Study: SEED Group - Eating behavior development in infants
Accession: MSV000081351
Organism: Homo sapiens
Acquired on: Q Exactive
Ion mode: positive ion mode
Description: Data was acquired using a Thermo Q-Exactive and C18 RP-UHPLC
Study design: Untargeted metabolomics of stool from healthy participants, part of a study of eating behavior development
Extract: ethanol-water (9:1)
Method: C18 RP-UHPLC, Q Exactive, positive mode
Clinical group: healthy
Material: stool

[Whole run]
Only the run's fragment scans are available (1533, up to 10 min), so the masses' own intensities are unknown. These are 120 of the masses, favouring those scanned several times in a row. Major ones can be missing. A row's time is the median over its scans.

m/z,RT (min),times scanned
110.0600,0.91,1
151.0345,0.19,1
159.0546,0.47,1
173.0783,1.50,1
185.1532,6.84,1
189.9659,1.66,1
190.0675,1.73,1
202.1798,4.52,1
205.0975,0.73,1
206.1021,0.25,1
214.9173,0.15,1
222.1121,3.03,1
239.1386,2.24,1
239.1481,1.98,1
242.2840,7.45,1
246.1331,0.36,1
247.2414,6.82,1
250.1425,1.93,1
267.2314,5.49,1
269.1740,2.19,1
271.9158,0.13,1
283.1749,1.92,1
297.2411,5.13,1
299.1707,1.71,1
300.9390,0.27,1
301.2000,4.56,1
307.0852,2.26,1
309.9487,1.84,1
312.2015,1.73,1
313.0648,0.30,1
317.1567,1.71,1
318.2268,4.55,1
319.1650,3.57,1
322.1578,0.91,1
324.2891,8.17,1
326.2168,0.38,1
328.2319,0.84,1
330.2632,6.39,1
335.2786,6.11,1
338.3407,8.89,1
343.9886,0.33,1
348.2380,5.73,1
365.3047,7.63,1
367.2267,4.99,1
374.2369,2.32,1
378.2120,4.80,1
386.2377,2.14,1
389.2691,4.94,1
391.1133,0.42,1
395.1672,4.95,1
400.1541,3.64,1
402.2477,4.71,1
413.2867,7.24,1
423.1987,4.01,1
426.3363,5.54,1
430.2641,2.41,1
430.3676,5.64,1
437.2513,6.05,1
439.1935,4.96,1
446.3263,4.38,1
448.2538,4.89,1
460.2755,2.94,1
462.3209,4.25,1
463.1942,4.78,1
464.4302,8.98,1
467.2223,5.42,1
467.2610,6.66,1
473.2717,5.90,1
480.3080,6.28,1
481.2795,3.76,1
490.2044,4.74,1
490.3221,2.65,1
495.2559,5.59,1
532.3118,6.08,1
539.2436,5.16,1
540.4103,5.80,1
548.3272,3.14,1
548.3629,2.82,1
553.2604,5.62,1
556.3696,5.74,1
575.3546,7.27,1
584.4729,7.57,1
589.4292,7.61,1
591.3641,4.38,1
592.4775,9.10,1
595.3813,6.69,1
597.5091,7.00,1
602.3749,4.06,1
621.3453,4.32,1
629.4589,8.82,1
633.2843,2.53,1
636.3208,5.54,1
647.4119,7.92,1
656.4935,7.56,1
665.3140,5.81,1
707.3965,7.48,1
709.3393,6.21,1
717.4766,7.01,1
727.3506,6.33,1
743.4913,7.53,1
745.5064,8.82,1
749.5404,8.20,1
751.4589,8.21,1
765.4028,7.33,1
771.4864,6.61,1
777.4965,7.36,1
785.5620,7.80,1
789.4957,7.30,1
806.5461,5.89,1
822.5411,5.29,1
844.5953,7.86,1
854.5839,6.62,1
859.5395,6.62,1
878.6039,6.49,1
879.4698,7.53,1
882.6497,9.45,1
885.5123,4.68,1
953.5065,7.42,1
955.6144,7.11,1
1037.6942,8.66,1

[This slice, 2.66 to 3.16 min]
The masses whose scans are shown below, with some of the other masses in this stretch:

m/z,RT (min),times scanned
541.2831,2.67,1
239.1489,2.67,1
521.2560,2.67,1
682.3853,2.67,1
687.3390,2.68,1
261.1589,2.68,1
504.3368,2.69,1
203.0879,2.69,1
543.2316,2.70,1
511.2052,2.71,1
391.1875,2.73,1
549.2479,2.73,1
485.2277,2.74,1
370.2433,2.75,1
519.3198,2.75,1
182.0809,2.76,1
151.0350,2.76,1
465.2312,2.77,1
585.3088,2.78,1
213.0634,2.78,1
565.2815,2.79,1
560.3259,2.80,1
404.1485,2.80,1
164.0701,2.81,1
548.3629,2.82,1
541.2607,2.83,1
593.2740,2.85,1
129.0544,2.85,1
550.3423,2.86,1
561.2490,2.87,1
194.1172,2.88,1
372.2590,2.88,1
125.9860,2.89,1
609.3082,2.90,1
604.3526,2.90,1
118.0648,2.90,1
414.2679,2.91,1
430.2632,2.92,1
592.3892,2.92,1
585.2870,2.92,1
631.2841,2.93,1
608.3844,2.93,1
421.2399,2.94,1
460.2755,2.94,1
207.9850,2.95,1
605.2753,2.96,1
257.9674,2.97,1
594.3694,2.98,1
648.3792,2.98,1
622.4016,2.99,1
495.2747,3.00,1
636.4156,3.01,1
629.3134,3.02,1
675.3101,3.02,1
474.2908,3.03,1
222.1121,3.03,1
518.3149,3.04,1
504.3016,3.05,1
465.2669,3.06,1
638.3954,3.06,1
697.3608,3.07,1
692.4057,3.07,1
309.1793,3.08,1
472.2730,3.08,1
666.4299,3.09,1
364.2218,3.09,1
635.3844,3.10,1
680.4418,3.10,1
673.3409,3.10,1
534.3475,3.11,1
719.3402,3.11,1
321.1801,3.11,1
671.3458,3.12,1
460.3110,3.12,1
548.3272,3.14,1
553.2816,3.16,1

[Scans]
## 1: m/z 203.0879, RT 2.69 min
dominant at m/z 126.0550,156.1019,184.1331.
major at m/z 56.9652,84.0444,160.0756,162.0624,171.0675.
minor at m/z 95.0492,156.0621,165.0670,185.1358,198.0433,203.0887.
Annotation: Tentative composition C7H16NaO5+. The call may need more than this one scan. Much of the strong signal is not assigned to this ion.

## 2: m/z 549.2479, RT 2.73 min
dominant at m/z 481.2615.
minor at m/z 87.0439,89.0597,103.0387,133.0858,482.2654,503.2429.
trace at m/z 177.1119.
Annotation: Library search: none. Ranked ion formulas (unconfirmed): C27H42NaO8S+ 0.48. Fragments with one fitting formula: 103.0387 C4H7O3+, 89.0597 C4H9O2+, 87.0439 C4H7O2+. Commonly read as 89.0597 (polyethylene glycol unit), though other structures fit.

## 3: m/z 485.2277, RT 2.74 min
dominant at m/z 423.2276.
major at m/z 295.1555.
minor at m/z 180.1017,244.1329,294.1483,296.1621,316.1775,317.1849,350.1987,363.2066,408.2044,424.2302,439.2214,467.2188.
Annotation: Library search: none. Ranked ion formulas (unconfirmed): C26H33N2O7+ 0.84; C27H37N2O2S2+ 0.08. If right, neutral C26H32N2O7, [M+H]+. If C26H33N2O7+: assigned product ions: 467.2188 C26H31N2O6+, 439.2214 C25H31N2O5+, 423.2276 C25H31N2O4+, 363.2066 C23H27N2O2+, 317.1849 C18H25N2O3+, 295.1555 C16H23O5+, 294.1483 C19H20NO2+, 244.1329 C15H18NO2+, 180.1017 C10H14NO2+.

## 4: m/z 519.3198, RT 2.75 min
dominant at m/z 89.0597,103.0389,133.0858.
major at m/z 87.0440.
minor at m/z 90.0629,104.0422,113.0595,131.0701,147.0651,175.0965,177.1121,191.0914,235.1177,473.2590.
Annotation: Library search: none. Formula: undetermined. Fragments with one fitting formula: 103.0389 C4H7O3+, 89.0597 C4H9O2+, 87.0440 C4H7O2+. Commonly read as 89.0597 (polyethylene glycol unit), though other structures fit.

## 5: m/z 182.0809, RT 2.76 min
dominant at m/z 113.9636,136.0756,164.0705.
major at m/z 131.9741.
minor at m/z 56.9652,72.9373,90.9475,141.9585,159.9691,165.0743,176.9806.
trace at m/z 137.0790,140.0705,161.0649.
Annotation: Tentative composition C9H12NO3+. Much of the strong signal is not assigned to this ion.

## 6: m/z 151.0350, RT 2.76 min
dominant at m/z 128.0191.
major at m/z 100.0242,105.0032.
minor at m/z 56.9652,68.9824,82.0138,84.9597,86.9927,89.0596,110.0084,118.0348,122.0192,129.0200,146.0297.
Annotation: Probably not a sample metabolite as such: magnesium adduct ion, MgC5H7N2O2+. This scan alone may not settle the call. (p = 0.77)

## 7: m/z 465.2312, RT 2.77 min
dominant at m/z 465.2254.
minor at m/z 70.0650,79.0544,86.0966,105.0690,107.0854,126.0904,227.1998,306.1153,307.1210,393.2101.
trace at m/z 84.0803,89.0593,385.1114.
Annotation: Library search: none. Formula: undetermined. Fragments with one fitting formula: 107.0854 C8H11+, 105.0690 C8H9+, 89.0593 C4H9O2+, 86.0966 C5H12N+, 84.0803 C5H10N+, 79.0544 C6H7+, 70.0650 C4H8N+. Commonly read as 89.0593 (polyethylene glycol unit), 86.0966 (leucine or isoleucine immonium), 84.0803 (lysine or pipecolate immonium), though other structures fit.

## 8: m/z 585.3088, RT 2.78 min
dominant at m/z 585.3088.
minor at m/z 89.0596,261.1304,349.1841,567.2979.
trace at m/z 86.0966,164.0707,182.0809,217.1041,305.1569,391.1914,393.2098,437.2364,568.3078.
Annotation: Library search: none. Formula: undetermined. Losses from the precursor: H2O to 567.2979. Fragments with one fitting formula: 89.0596 C4H9O2+, 86.0966 C5H12N+. Commonly read as 89.0596 (polyethylene glycol unit), though other structures fit.

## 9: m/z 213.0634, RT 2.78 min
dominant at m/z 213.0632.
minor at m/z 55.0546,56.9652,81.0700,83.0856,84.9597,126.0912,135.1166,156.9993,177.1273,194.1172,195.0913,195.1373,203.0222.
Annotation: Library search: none. Formula: undetermined. Fragments with one fitting formula: 81.0700 C6H9+, 55.0546 C4H7+.

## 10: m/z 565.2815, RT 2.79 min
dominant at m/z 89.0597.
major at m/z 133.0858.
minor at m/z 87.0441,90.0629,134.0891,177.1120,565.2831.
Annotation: C24H46NaO13+; most likely C24H46O13 as [M+Na]+. No structure assigned. This ion alone may not settle the call. (p = 0.82).
Fragment ions: 87.0441 C4H7O2+; 89.0597 C4H9O2+; 177.1120 C8H17O4+; 565.2831 C24H46NaO13+ (precursor)

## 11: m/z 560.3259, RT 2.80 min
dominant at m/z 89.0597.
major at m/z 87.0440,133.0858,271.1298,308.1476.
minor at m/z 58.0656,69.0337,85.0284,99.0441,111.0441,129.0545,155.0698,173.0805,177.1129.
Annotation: Comes out with scan 10, and together they fit one molecule, C24H46O13, as [M+Na]+ there and [M+NH4]+ here. That would make the ion C24H50NO13+.
Fragment ions: 69.0337 C4H5O+; 85.0284 C4H5O2+; 87.0440 C4H7O2+; 89.0597 C4H9O2+; 99.0441 C5H7O2+; 111.0441 C6H7O2+; 129.0545 C6H9O3+; 155.0698 C8H11O3+; 173.0805 C8H13O4+; 177.1129 C8H17O4+; 308.1476 C16H22NO5+

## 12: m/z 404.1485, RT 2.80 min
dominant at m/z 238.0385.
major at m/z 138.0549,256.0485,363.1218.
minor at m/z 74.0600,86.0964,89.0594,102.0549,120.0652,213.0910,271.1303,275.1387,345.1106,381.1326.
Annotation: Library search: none. Ranked ion formulas (unconfirmed): C16H26N3O7S+ 0.11. Fragments with one fitting formula: 120.0652 C4H10NO3+, 102.0549 C4H8NO2+, 89.0594 C4H9O2+, 86.0964 C5H12N+, 74.0600 C3H8NO+. Commonly read as 89.0594 (polyethylene glycol unit), 86.0964 (leucine or isoleucine immonium), though other structures fit.

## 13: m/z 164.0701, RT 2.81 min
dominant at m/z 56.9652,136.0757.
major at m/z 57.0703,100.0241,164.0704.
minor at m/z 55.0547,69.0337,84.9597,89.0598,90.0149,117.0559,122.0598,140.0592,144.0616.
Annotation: Ion formula C9H10NO2+; adduct and structure open.

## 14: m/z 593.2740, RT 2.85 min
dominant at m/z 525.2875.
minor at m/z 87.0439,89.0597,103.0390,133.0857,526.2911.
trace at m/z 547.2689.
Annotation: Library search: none. Ranked ion formulas (unconfirmed): C31H45O9S+ 0.15. Fragments with one fitting formula: 103.0390 C4H7O3+, 89.0597 C4H9O2+, 87.0439 C4H7O2+. Commonly read as 89.0597 (polyethylene glycol unit), though other structures fit.

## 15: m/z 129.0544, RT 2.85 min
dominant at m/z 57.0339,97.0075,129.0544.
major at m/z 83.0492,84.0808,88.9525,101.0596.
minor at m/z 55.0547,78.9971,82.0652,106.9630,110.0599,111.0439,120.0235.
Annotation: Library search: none. Formula: undetermined. Losses from the precursor: H2O to 111.0439, CO to 101.0596, CH2O2 to 83.0492, C2H2O3 to 55.0547. Fragments with one fitting formula: 57.0339 C3H5O+, 55.0547 C4H7+.

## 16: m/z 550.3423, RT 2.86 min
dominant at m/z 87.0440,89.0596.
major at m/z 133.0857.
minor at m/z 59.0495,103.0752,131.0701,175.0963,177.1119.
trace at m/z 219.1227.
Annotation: C23H52NO13+; most likely C23H48O13 as [M+NH4]+. No structure assigned. (p = 0.88).
Fragment ions: 59.0495 C3H7O+; 87.0440 C4H7O2+; 89.0596 C4H9O2+; 103.0752 C5H11O2+; 131.0701 C6H11O3+; 175.0963 C8H15O4+; 177.1119 C8H17O4+

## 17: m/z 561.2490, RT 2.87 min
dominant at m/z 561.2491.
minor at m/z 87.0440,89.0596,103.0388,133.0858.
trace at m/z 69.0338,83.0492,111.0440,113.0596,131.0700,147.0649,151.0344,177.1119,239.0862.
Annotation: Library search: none. Ranked ion formulas (unconfirmed): C21H41N2O15+ 0.41. Fragments with one fitting formula: 103.0388 C4H7O3+, 89.0596 C4H9O2+, 87.0440 C4H7O2+, 69.0338 C4H5O+. Commonly read as 89.0596 (polyethylene glycol unit), though other structures fit.

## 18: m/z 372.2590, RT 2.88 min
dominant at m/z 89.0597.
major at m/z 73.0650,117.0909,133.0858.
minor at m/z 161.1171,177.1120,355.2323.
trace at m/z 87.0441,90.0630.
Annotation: Likely CCOCCOCCOCCOCCOCCOCCOCCO (C16H34O8, [M+NH4]+). (p = 0.73).
Fragment ions: 73.0650 C4H9O+ from *CCOCC; 87.0441 C4H7O2+; 89.0597 C4H9O2+; 117.0909 C6H13O2+ from *CCOCCOCC; 161.1171 C8H17O3+ from *CCOCCOCCOCC; 177.1120 C8H17O4+; 355.2323 C16H35O8+ loss of NH3
Candidates for C16H34O8 [M+NH4]+, with the chance of each: CCOCCOCCOCCOCCOCCOCCOCCO (0.73); other (0.27)

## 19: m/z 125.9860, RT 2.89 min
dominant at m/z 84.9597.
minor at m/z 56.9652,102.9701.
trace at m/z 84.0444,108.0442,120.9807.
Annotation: Probably not a sample metabolite as such: calcium adduct ion, CaC3H4NO2+. (p = 0.65)

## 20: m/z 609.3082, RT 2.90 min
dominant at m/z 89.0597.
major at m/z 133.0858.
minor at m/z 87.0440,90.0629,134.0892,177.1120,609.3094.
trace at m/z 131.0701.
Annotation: C26H50NaO14+; most likely C26H50O14 as [M+Na]+. No structure assigned. This ion alone may not settle the call. (p = 0.79).
Fragment ions: 87.0440 C4H7O2+; 89.0597 C4H9O2+; 177.1120 C8H17O4+; 609.3094 C26H50NaO14+ (precursor)

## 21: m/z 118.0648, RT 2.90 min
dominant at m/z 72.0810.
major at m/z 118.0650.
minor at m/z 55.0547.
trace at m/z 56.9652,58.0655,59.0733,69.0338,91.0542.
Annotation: Ion formula C8H8N+; adduct and structure open. Much of the strong signal is not assigned to this ion.

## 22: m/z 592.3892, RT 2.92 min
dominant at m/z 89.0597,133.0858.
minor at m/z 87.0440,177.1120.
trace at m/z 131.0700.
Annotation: C26H58NO13+; most likely C26H54O13 as [M+NH4]+. No structure assigned. (p = 0.77).
Fragment ions: 87.0440 C4H7O2+; 89.0597 C4H9O2+; 177.1120 C8H17O4+
Candidates for C26H54O13 [M+NH4]+, with the chance of each: CCOCCOCCOCCOCCOCCOCCOCCOCCOCCOCCOCCOCCO (0.43); OCCOCCOCCOCCOCCOCCCCOCCOCCOCCOCCOCCOCCO (0.05); other (0.52)

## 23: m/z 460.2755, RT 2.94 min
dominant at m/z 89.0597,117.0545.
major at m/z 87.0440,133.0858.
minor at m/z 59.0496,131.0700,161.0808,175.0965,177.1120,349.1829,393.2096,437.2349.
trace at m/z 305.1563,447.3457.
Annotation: [M+NH4]+ of C19H38O11; a weak lead is COC(=O)COCCOCCOCCOCCOCCOCCOCCOCCO or something close to it. (p = 0.51).
Fragment ions: 59.0496 C3H7O+; 87.0440 C4H7O2+; 89.0597 C4H9O2+; 117.0545 C5H9O3+; 131.0700 C6H11O3+; 161.0808 C7H13O4+; 175.0965 C8H15O4+; 177.1120 C8H17O4+; 393.2096 C18H33O9+
Candidates for C19H38O11 [M+NH4]+, with the chance of each: COC(=O)COCCOCCOCCOCCOCCOCCOCCOCCO (0.38); O=C(O)CCOCCOCCOCCOCCOCCOCCOCCOCCO (0.17); other (0.45)

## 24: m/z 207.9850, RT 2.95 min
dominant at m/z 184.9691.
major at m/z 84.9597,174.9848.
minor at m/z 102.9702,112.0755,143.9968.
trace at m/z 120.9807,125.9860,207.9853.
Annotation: Likely inorganic or metal-containing ion. (p = 0.80)

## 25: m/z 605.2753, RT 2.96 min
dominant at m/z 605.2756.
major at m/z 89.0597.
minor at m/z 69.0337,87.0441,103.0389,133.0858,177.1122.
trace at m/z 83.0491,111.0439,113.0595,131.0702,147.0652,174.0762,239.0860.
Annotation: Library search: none. Ranked ion formulas (unconfirmed): C23H45N2O16+ 0.48. Fragments with one fitting formula: 103.0389 C4H7O3+, 89.0597 C4H9O2+, 87.0441 C4H7O2+, 69.0337 C4H5O+. Commonly read as 89.0597 (polyethylene glycol unit), though other structures fit.

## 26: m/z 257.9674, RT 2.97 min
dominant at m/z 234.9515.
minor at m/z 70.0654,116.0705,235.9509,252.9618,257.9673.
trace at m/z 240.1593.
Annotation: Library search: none. Formula: undetermined.

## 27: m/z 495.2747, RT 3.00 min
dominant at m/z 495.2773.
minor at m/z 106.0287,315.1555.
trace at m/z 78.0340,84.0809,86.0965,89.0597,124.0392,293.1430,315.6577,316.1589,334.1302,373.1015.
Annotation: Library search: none. Formula: undetermined. Fragments with one fitting formula: 89.0597 C4H9O2+, 78.0340 C5H4N+.

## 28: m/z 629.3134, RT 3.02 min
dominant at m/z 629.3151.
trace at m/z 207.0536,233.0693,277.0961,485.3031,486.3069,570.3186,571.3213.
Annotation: Tentative composition C26H54KO14+. This ion alone may not settle the call.

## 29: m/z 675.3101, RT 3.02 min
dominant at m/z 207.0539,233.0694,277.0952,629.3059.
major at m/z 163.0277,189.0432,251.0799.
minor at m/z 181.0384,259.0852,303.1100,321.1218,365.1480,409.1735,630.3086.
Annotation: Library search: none. Formula: undetermined. Losses from the precursor: CH2O2 to 629.3059.

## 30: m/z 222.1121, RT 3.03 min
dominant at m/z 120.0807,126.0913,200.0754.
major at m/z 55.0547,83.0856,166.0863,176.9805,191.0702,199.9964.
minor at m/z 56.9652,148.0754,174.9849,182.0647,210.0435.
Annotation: Ion formula C12H16NO3+; adduct and structure open. (p = 0.99).
Fragment ions: 55.0547 C4H7+; 83.0856 C6H11+; 120.0807 C8H10N+; 126.0913 C7H12NO+ loss of C5H4O2; 148.0754 C9H10NO+ loss of C3H6O2; 166.0863 C9H12NO2+ loss of C3H4O; 191.0702 C11H11O3+ loss of CH5N

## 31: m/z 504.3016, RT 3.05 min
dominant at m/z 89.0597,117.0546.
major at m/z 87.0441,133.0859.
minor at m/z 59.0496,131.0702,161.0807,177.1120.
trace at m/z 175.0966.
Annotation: Likely COC(=O)COCCOCCOCCOCCOCCOCCOCCOCCOCCO (C21H42O12, [M+NH4]+). (p = 0.78).
Fragment ions: 59.0496 C3H7O+; 87.0441 C4H7O2+; 89.0597 C4H9O2+ from *CCOCCO; 117.0546 C5H9O3+; 131.0702 C6H11O3+; 161.0807 C7H13O4+; 177.1120 C8H17O4+ from *CCOCCOCCOCCO
Candidates for C21H42O12 [M+NH4]+, with the chance of each: COC(=O)COCCOCCOCCOCCOCCOCCOCCOCCOCCO (0.78); other (0.22)

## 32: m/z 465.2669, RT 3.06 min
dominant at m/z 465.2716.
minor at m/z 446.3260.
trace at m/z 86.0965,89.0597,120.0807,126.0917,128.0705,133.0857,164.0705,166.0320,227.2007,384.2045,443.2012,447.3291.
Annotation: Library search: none. Formula: undetermined. Fragments with one fitting formula: 126.0917 C7H12NO+, 120.0807 C8H10N+, 89.0597 C4H9O2+, 86.0965 C5H12N+. Commonly read as 120.0807 (phenylalanine immonium), 89.0597 (polyethylene glycol unit), 86.0965 (leucine or isoleucine immonium), though other structures fit.

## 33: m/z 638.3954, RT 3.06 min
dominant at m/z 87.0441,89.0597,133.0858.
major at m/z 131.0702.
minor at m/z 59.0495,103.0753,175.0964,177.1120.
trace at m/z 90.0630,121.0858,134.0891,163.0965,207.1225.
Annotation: C27H60NO15+; most likely C27H56O15 as [M+NH4]+. No structure assigned. (p = 0.72).
Fragment ions: 59.0495 C3H7O+; 87.0441 C4H7O2+; 89.0597 C4H9O2+; 103.0753 C5H11O2+; 121.0858 C5H13O3+; 131.0702 C6H11O3+; 175.0964 C8H15O4+; 177.1120 C8H17O4+

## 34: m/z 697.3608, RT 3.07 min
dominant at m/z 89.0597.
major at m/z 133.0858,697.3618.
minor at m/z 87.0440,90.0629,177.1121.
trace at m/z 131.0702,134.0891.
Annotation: Tentative composition C32H57O16+. This scan alone may not settle the call. (p = 0.71).
Fragment ions: 87.0440 C4H7O2+; 89.0597 C4H9O2+; 177.1121 C8H17O4+; 697.3618 C32H57O16+ (precursor)

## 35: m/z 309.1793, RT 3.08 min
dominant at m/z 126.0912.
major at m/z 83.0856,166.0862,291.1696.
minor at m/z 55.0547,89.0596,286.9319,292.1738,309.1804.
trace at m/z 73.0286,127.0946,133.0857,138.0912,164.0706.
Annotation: Tentative composition C16H25N2O4+. This scan alone may not settle the call. (p = 0.51).
Fragment ions: 55.0547 C4H7+; 73.0286 C3H5O2+; 83.0856 C6H11+; 126.0912 C7H12NO+; 166.0862 C9H12NO2+; 291.1696 C16H23N2O3+ loss of H2O; 309.1804 C16H25N2O4+ (precursor)
Candidates for C16H24N2O4 [M+H]+, with the chance of each: COC(=O)C(CC(C)C)NC(=O)C(N)Cc1ccc(O)cc1 (in silico) (0.10); other (0.90)

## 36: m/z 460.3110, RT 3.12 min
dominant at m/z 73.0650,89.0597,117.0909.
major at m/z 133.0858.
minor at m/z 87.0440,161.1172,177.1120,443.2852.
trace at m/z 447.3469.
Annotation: Likely PEG-10EO, CCOCCOCCOCCOCCOCCOCCOCCOCCOCCO (C20H42O10, [M+NH4]+). (p = 0.74).
Fragment ions: 73.0650 C4H9O+ from *CCOCC; 87.0440 C4H7O2+; 89.0597 C4H9O2+; 117.0909 C6H13O2+ from *CCOCCOCC; 161.1172 C8H17O3+ from *CCOCCOCCOCC; 177.1120 C8H17O4+; 443.2852 C20H43O10+ loss of NH3
Candidates for C20H42O10 [M+NH4]+, with the chance of each: PEG-10EO, CCOCCOCCOCCOCCOCCOCCOCCOCCOCCO (0.74); other (0.26)

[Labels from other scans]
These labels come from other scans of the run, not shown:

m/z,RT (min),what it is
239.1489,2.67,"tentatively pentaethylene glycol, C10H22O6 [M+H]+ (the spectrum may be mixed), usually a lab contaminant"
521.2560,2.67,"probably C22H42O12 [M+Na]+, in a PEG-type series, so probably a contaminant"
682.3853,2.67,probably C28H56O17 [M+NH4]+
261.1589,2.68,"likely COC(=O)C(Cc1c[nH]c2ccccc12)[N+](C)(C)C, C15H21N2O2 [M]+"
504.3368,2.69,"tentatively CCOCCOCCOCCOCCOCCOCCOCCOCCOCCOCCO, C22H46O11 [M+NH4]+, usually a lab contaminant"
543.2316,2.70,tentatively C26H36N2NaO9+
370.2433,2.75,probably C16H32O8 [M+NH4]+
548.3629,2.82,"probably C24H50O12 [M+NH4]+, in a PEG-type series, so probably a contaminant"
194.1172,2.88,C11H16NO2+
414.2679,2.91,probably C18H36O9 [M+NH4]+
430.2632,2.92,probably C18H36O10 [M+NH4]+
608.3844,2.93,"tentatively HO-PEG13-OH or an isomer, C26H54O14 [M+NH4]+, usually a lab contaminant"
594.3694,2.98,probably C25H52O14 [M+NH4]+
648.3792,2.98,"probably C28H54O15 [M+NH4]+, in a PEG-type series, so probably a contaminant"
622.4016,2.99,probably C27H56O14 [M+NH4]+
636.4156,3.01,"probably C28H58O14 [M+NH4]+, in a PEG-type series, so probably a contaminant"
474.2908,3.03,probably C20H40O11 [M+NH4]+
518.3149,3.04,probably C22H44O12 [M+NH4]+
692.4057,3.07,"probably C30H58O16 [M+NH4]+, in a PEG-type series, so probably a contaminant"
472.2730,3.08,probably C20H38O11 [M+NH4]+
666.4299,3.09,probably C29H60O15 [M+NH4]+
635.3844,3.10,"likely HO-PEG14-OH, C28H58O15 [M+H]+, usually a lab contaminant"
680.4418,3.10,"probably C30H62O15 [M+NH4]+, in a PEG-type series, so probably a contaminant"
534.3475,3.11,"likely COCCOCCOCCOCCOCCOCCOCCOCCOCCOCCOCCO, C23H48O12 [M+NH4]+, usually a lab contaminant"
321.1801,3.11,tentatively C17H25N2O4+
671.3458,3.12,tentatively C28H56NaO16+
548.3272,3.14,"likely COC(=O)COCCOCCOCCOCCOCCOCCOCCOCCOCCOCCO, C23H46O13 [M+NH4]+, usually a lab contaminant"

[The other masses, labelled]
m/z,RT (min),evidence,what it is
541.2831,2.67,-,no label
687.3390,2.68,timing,probably [M+Na]+ of the molecule that gives 682.3853 (C28H56O17)
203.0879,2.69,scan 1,tentatively C7H16NaO5+ (the spectrum may be mixed)
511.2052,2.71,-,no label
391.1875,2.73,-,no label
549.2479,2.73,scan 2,no label
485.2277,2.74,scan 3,no label
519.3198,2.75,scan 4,no label
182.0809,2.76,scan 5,tentatively C9H12NO3+ (the spectrum may be mixed)
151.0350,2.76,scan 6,probably a magnesium adduct ion
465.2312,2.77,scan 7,no label
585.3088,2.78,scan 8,no label
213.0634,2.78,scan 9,no label
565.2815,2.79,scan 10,"probably C24H46O13 [M+Na]+, in a PEG-type series, so probably a contaminant"
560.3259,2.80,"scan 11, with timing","probably [M+NH4]+ of the molecule that gives 565.2815 (C24H46O13), in a PEG-type series, so probably a contaminant"
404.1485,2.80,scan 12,no label
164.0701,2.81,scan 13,probably C9H10NO2+
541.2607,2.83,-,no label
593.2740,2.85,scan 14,no label
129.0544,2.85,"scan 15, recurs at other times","no label (perhaps background, or a peak's tail)"
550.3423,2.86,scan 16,probably C23H48O13 [M+NH4]+
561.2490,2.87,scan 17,no label
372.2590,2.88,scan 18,"likely CCOCCOCCOCCOCCOCCOCCOCCO, C16H34O8 [M+NH4]+, usually a lab contaminant"
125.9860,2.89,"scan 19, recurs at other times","probably a calcium adduct ion (perhaps background, or a peak's tail)"
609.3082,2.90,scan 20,"probably C26H50O14 [M+Na]+, in a PEG-type series, so probably a contaminant"
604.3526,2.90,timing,"probably [M+NH4]+ of the molecule that gives 609.3082 (C26H50O14), in a PEG-type series, so probably a contaminant"
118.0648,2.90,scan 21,probably C8H8N+ (the spectrum may be mixed)
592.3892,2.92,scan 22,"probably C26H54O13 [M+NH4]+, in a PEG-type series, so probably a contaminant"
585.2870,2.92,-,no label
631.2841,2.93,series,"probably an ethoxylated polymer, one of a series with steps of C2H4O"
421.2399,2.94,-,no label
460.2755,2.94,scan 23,"tentatively COC(=O)COCCOCCOCCOCCOCCOCCOCCOCCO or an isomer, C19H38O11 [M+NH4]+, usually a lab contaminant"
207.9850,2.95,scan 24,probably an inorganic or metal-containing ion
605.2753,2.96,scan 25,no label
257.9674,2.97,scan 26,no label
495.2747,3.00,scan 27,no label
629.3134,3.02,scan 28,tentatively C26H54KO14+
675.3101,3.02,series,"probably an ethoxylated polymer, one of a series with steps of C2H4O"
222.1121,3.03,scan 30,C12H16NO3+
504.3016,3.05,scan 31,"likely COC(=O)COCCOCCOCCOCCOCCOCCOCCOCCOCCO, C21H42O12 [M+NH4]+, usually a lab contaminant"
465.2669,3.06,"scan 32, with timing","probably [M+Na]+ of the molecule that gives 460.3110 (likely PEG-10EO), usually a lab contaminant"
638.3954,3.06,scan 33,probably C27H56O15 [M+NH4]+
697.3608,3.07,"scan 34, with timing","tentatively C32H57O16+, though it may just be [M+Na]+ of the molecule that gives 692.4057 (C30H58O16)"
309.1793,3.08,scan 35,tentatively C16H25N2O4+
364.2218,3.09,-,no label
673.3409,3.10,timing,"probably [M+K]+ of the molecule that gives 635.3844 (likely HO-PEG14-OH), usually a lab contaminant"
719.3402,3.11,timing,"probably [M+2Na-H]+ of the molecule that gives 692.4057 (C30H58O16), in a PEG-type series, so probably a contaminant"
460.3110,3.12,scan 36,"likely PEG-10EO, C20H42O10 [M+NH4]+, usually a lab contaminant"
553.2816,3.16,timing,"probably [M+Na]+ of the molecule that gives 548.3272 (likely COC(=O)COCCOCCOCCOCCOCCOCCOCCOCCOCCOCCO), usually a lab contaminant"

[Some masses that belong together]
- At 2.67 min, 2 masses probably come from one molecule, C28H56O17: 682.3853 [M+NH4]+ and 687.3390 [M+Na]+.
- At 2.79 min, 2 masses probably come from one molecule, C24H46O13, in a PEG-type series, so probably a contaminant: 565.2815 [M+Na]+ and 560.3259 [M+NH4]+.
- At 2.90 min, 2 masses probably come from one molecule, C26H50O14, in a PEG-type series, so probably a contaminant: 609.3082 [M+Na]+ and 604.3526 [M+NH4]+.
- At 3.07 min, 2 masses probably come from one molecule, C30H58O16, in a PEG-type series, so probably a contaminant: 692.4057 [M+NH4]+ and 719.3402 [M+2Na-H]+.
- At 3.10 min, 2 masses probably come from one molecule, likely HO-PEG14-OH (C28H58O15), usually a lab contaminant: 635.3844 [M+H]+ and 673.3409 [M+K]+.
- At 3.12 min, 2 masses probably come from one molecule, likely PEG-10EO (C20H42O10), usually a lab contaminant: 460.3110 [M+NH4]+ and 465.2669 [M+Na]+.
- At 3.14 min, 2 masses probably come from one molecule, likely COC(=O)COCCOCCOCCOCCOCCOCCOCCOCCOCCOCCO (C23H46O13), usually a lab contaminant: 548.3272 [M+NH4]+ and 553.2816 [M+Na]+.